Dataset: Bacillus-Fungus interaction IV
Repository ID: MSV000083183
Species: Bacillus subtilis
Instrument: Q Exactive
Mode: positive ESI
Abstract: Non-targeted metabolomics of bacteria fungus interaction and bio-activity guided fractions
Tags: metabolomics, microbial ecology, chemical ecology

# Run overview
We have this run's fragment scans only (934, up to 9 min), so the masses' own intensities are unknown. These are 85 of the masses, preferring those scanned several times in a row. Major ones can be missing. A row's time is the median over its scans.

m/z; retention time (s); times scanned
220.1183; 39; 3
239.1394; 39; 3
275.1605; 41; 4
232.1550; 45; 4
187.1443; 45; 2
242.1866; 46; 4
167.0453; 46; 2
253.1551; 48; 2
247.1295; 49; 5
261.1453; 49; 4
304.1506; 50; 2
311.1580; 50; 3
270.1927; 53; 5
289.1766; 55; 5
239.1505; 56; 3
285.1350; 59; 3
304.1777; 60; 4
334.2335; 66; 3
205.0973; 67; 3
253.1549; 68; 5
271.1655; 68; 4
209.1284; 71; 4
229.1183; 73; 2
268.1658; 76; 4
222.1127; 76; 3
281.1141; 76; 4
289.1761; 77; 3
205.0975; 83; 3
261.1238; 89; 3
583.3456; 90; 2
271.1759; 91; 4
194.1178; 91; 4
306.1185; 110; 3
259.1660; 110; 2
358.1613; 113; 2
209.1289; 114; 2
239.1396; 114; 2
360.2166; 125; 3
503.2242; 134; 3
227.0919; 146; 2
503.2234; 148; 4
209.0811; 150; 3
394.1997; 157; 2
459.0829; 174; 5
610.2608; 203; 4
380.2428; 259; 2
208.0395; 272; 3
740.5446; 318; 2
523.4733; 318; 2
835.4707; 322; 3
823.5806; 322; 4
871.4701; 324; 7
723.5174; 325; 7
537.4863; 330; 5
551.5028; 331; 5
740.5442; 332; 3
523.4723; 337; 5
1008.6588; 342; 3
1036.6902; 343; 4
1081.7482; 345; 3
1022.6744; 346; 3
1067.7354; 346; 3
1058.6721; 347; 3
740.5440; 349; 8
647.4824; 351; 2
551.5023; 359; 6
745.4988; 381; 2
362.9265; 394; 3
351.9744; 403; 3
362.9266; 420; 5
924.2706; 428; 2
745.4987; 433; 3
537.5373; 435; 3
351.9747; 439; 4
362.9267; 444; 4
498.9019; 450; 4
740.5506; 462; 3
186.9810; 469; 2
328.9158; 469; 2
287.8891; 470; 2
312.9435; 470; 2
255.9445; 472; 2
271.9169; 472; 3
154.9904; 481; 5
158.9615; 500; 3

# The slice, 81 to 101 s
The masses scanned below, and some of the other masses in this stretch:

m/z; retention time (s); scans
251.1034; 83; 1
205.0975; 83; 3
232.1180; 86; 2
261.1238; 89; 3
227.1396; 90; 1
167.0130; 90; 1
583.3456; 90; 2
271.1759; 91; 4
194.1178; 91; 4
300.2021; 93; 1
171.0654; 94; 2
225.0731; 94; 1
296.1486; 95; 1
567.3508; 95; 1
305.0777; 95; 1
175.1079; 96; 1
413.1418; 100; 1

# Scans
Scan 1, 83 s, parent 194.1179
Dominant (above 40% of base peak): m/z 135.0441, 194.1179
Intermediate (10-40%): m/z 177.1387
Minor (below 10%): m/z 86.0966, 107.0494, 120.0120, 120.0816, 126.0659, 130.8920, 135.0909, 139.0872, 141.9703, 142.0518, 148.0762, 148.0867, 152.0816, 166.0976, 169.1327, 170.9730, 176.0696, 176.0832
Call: Composition C11H16NO2+; not identified further. A better scan would help confirm this.
Peak formulas, by exact mass: 107.0494 = C7H7O+ (loss of C4H9NO); 135.0441 = C8H7O2+ (loss of C3H9N); 194.1179 = precursor

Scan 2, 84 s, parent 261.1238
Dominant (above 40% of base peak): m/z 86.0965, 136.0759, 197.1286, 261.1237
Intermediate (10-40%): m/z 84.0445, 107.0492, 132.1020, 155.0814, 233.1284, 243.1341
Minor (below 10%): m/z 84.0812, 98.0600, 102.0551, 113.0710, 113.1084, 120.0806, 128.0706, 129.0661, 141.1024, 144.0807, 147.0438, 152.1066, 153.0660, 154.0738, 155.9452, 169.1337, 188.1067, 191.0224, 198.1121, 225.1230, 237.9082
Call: Composition C14H17N2O3+; not identified further. Class: Carboxylic acids and derivatives.
Peak formulas, by exact mass: 84.0445 = C4H6NO+; 86.0965 = C5H12N+; 98.0600 = C5H8NO+; 102.0551 = C4H8NO2+; 107.0492 = C7H7O+; 129.0661 = C5H9N2O2+; 136.0759 = C8H10NO+; 147.0438 = C9H7O2+; 155.0814 = C7H11N2O2+; 233.1284 = C13H17N2O2+ (loss of CO); 261.1237 = precursor

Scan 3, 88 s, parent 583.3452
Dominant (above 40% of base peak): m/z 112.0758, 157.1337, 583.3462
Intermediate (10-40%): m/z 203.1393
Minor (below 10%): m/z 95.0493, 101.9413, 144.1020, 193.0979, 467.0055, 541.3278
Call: Fragments with one fitting formula: 157.1337 C8H17N2O+, 112.0758 C6H10NO+, 95.0493 C6H7O+. Ranked ion formulas (unconfirmed): C27H47N6O8+ 0.20. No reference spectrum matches.

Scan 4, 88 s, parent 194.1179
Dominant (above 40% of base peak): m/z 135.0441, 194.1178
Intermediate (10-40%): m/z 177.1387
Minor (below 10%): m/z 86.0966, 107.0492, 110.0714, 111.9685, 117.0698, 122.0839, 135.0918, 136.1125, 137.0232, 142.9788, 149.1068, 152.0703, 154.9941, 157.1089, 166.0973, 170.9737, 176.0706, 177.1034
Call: Composition C11H16NO2+; not identified further. A better scan would help confirm this.
Peak formulas, by exact mass: 86.0966 = C5H12N+; 107.0492 = C7H7O+ (loss of C4H9NO); 135.0441 = C8H7O2+ (loss of C3H9N); 194.1178 = precursor

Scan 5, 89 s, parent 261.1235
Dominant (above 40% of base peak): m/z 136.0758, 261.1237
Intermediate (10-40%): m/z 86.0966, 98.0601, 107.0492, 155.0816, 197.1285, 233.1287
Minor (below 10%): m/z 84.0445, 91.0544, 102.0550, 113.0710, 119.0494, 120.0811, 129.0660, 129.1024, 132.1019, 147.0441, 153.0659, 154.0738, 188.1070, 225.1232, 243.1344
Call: Tentative: cyclo(tyrosyl-prolyl) (C14H16N2O3, [M+H]+), O=C1C(Cc2ccc(O)cc2)N=C(O)C2CCCN12, or a close isomer. Compound class: Carboxylic acids and derivatives.
Peak formulas, by exact mass: 98.0601 = C5H8NO+; 107.0492 = C7H7O+; 113.0710 = C5H9N2O+; 119.0494 = C8H7O+; 136.0758 = C8H10NO+; 147.0441 = C9H7O2+; 155.0816 = C7H11N2O2+; 188.1070 = C12H14NO+ (loss of C2H3NO2); 233.1287 = C13H17N2O2+ (loss of CO); 261.1237 = precursor

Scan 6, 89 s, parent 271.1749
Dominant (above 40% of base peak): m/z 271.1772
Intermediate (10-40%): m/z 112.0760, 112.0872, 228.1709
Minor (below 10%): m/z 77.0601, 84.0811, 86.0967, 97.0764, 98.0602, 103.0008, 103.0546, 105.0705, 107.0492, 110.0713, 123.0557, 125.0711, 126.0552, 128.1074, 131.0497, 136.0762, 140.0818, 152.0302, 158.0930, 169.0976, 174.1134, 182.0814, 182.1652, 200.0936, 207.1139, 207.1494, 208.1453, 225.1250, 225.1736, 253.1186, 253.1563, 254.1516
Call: Fragments with one fitting formula: 174.1134 C8H16NO3+, 140.0818 C6H10N3O+, 126.0552 C6H8NO2+, 112.0760 C6H10NO+, 110.0713 C5H8N3+, 97.0764 C5H9N2+, 86.0967 C5H12N+, 84.0811 C5H10N+. Often a marker: 84.0811 (lysine or pipecolate immonium); isomers are possible. Formula: undetermined. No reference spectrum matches.

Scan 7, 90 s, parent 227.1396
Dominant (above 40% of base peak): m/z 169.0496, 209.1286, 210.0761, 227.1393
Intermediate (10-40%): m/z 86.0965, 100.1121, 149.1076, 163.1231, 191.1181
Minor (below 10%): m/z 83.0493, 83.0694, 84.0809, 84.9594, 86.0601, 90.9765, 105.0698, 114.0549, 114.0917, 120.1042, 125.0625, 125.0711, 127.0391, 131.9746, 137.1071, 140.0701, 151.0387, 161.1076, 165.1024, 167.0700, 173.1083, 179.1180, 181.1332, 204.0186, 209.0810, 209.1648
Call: Ion C11H19N2O3+, likely [M+H]+ of C11H18N2O3; structure open.
Peak formulas, by exact mass: 86.0601 = C4H8NO+; 86.0965 = C5H12N+; 100.1121 = C6H14N+; 114.0549 = C5H8NO2+; 114.0917 = C6H12NO+; 125.0711 = C6H9N2O+; 137.1071 = C8H13N2+ (loss of C3H6O3); 149.1076 = C9H13N2+ (loss of C2H6O3); 163.1231 = C10H15N2+ (loss of CH2O2 + H2O); 165.1024 = C9H13N2O+ (loss of C2H6O2); 179.1180 = C10H15N2O+ (loss of CH4O2); 181.1332 = C10H17N2O+ (loss of CH2O2); 191.1181 = C11H15N2O+ (loss of 2 H2O); 209.1286 = C11H17N2O2+ (loss of H2O); 227.1393 = precursor

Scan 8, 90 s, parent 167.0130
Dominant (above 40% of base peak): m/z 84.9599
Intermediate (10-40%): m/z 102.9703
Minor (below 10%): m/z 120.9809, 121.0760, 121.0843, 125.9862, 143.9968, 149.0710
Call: Likely inorganic or metal-containing ion.

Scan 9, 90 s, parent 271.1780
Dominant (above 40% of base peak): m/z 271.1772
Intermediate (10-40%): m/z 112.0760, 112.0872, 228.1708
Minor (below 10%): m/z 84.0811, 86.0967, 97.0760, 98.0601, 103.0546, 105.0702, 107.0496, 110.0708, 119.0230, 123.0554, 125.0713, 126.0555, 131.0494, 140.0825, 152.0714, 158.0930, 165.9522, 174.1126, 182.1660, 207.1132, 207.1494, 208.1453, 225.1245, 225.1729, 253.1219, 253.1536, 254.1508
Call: Best ion formula, uncertain: C12H23N4O3+.
Peak formulas, by exact mass: 84.0811 = C5H10N+; 86.0967 = C5H12N+; 97.0760 = C5H9N2+; 98.0601 = C5H8NO+; 103.0546 = C8H7+; 105.0702 = C8H9+; 107.0496 = C7H7O+; 110.0708 = C5H8N3+; 112.0760 = C6H10NO+; 112.0872 = C5H10N3+; 123.0554 = C6H7N2O+; 125.0713 = C6H9N2O+; 126.0555 = C6H8NO2+; 131.0494 = C9H7O+; 140.0825 = C6H10N3O+; 158.0930 = C6H12N3O2+; 174.1126 = C8H16NO3+ (loss of C4H7N3); 182.1660 = C10H20N3+ (loss of C2H3NO3); 207.1132 = C11H15N2O2+; 208.1453 = C11H18N3O+ (loss of CH5NO2); 225.1245 = C11H17N2O3+ (loss of CH6N2); 228.1708 = C11H22N3O2+ (loss of HNCO); 254.1508 = C12H20N3O3+ (loss of NH3); 271.1772 = precursor

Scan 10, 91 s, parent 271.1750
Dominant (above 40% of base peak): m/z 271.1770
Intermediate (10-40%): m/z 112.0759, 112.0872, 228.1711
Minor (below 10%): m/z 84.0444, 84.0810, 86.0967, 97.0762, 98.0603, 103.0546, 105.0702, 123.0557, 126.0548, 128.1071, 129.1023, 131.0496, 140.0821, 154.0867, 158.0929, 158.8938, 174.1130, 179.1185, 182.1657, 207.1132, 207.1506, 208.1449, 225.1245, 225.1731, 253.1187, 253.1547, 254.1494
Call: Mass differences fit NH3 to 254.1494. Fragments with one fitting formula: 174.1130 C8H16NO3+, 154.0867 C8H12NO2+, 128.1071 C7H14NO+, 123.0557 C6H7N2O+, 112.0759 C6H10NO+, 98.0603 C5H8NO+, 97.0762 C5H9N2+, 86.0967 C5H12N+, 84.0810 C5H10N+. Often a marker: 84.0810 (lysine or pipecolate immonium); isomers are possible. Formula: undetermined. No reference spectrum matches.

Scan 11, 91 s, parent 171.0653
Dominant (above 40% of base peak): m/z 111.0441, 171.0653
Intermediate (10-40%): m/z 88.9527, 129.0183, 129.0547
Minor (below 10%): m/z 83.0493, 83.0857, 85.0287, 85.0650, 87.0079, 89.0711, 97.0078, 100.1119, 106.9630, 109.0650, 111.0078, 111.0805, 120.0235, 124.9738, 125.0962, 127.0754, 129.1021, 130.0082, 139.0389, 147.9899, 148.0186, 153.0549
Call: Ion C8H11O4+, likely [M+H]+ of C8H10O4; structure open.
Peak formulas, by exact mass: 83.0493 = C5H7O+ (loss of C3H4O3); 111.0441 = C6H7O2+ (loss of C2H4O2); 129.0183 = C5H5O4+ (loss of C3H6); 129.0547 = C6H9O3+ (loss of C2H2O); 153.0549 = C8H9O3+ (loss of H2O); 171.0653 = precursor
Chance of each structure for C8H10O4 [M+H]+: 3-acetyl-6-methyloxane-2,4-dione, CC(=O)C1C(=O)CC(C)OC1=O: 14%; none of these: 86%

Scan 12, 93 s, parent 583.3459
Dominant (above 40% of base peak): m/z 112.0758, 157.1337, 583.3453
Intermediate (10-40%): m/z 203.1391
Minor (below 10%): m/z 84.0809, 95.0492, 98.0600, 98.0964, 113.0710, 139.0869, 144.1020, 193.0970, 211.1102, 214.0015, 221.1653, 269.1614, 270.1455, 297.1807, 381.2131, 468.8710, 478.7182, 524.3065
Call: Fragments with one fitting formula: 157.1337 C8H17N2O+, 112.0758 C6H10NO+, 95.0492 C6H7O+. Ranked ion formulas (unconfirmed): C27H47N6O8+ 0.19. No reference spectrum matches.

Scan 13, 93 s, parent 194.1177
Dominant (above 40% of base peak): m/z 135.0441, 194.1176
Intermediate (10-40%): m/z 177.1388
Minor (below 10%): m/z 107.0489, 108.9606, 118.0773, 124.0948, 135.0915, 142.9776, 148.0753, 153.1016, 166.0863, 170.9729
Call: Composition C11H16NO2+; not identified further.
Peak formulas, by exact mass: 107.0489 = C7H7O+ (loss of C4H9NO); 135.0441 = C8H7O2+ (loss of C3H9N); 166.0863 = C9H12NO2+ (loss of C2H4); 194.1176 = precursor

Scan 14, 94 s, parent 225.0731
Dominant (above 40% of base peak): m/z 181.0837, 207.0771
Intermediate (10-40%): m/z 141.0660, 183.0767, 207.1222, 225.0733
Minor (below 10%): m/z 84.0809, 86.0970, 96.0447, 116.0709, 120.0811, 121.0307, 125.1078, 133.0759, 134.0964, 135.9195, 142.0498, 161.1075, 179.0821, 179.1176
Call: Best ion formula, uncertain: C9H14NaO5+. This ion alone may not settle the call.
Peak formulas, by exact mass: 181.0837 = C8H14NaO3+ (loss of CO2); 225.0733 = precursor

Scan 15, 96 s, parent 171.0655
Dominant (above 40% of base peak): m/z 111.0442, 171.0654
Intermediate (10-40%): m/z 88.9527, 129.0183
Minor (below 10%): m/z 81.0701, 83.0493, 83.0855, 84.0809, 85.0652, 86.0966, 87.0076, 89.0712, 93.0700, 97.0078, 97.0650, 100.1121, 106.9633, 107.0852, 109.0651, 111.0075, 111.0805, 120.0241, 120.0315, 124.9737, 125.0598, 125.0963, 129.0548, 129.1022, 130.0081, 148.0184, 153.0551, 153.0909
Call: Ion C8H11O4+, likely [M+H]+ of C8H10O4; structure open. A better scan would help confirm this.
Peak formulas, by exact mass: 83.0493 = C5H7O+ (loss of C3H4O3); 111.0442 = C6H7O2+ (loss of C2H4O2); 125.0598 = C7H9O2+ (loss of CH2O2); 129.0183 = C5H5O4+ (loss of C3H6); 129.0548 = C6H9O3+ (loss of C2H2O); 153.0551 = C8H9O3+ (loss of H2O); 171.0654 = precursor
Chance of each structure for C8H10O4 [M+H]+: 3-acetyl-6-methyloxane-2,4-dione, CC(=O)C1C(=O)CC(C)OC1=O: 12%; none of these: 88%

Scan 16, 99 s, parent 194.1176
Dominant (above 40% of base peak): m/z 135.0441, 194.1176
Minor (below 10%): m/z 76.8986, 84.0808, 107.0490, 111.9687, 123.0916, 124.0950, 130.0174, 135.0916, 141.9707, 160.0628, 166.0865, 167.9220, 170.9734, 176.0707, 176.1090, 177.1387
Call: Composition C11H16NO2+; not identified further. A better scan would help confirm this.
Peak formulas, by exact mass: 107.0490 = C7H7O+ (loss of C4H9NO); 135.0441 = C8H7O2+ (loss of C3H9N); 194.1176 = precursor

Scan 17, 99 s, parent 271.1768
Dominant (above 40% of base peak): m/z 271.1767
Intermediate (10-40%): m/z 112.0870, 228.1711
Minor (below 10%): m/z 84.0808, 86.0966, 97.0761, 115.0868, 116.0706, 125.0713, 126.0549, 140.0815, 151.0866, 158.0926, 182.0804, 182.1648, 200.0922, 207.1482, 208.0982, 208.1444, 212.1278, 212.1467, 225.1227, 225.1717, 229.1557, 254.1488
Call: Ion C12H23N4O3+, likely [M+H]+ of C12H22N4O3; structure open. Class: Carboxylic acids and derivatives.
Peak formulas, by exact mass: 84.0808 = C5H10N+; 86.0966 = C5H12N+; 97.0761 = C5H9N2+; 112.0870 = C5H10N3+; 115.0868 = C5H11N2O+; 116.0706 = C5H10NO2+; 125.0713 = C6H9N2O+; 126.0549 = C6H8NO2+; 140.0815 = C6H10N3O+; 151.0866 = C8H11N2O+; 158.0926 = C6H12N3O2+; 182.0804 = C9H12NO3+ (loss of C3H11N3); 182.1648 = C10H20N3+ (loss of C2H3NO3); 208.1444 = C11H18N3O+ (loss of CH5NO2); 212.1278 = C11H18NO3+ (loss of CH5N3); 225.1227 = C11H17N2O3+ (loss of CH6N2); 225.1717 = C11H21N4O+ (loss of CH2O2); 228.1711 = C11H22N3O2+ (loss of HNCO); 229.1557 = C11H21N2O3+ (loss of CH2N2); 254.1488 = C12H20N3O3+ (loss of NH3); 271.1767 = precursor

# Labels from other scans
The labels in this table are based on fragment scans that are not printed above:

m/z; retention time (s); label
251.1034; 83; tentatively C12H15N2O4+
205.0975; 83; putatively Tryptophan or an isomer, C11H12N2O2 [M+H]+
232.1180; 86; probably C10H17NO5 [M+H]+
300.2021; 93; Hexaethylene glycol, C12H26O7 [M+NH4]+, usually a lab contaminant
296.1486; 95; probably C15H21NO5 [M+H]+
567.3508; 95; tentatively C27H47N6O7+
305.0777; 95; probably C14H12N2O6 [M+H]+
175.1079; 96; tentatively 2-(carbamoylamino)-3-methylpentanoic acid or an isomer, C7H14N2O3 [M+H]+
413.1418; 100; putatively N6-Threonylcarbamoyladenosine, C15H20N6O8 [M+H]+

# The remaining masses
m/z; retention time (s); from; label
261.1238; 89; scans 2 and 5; tentatively cyclo(tyrosyl-prolyl) or an isomer, C14H16N2O3 [M+H]+
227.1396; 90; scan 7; probably C11H18N2O3 [M+H]+
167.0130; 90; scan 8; probably an inorganic or metal-containing ion
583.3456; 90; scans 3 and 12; unknown
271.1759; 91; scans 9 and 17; probably C12H22N4O3 [M+H]+
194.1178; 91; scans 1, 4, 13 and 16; probably C11H16NO2+
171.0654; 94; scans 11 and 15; probably C8H10O4 [M+H]+
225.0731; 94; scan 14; tentatively C9H14NaO5+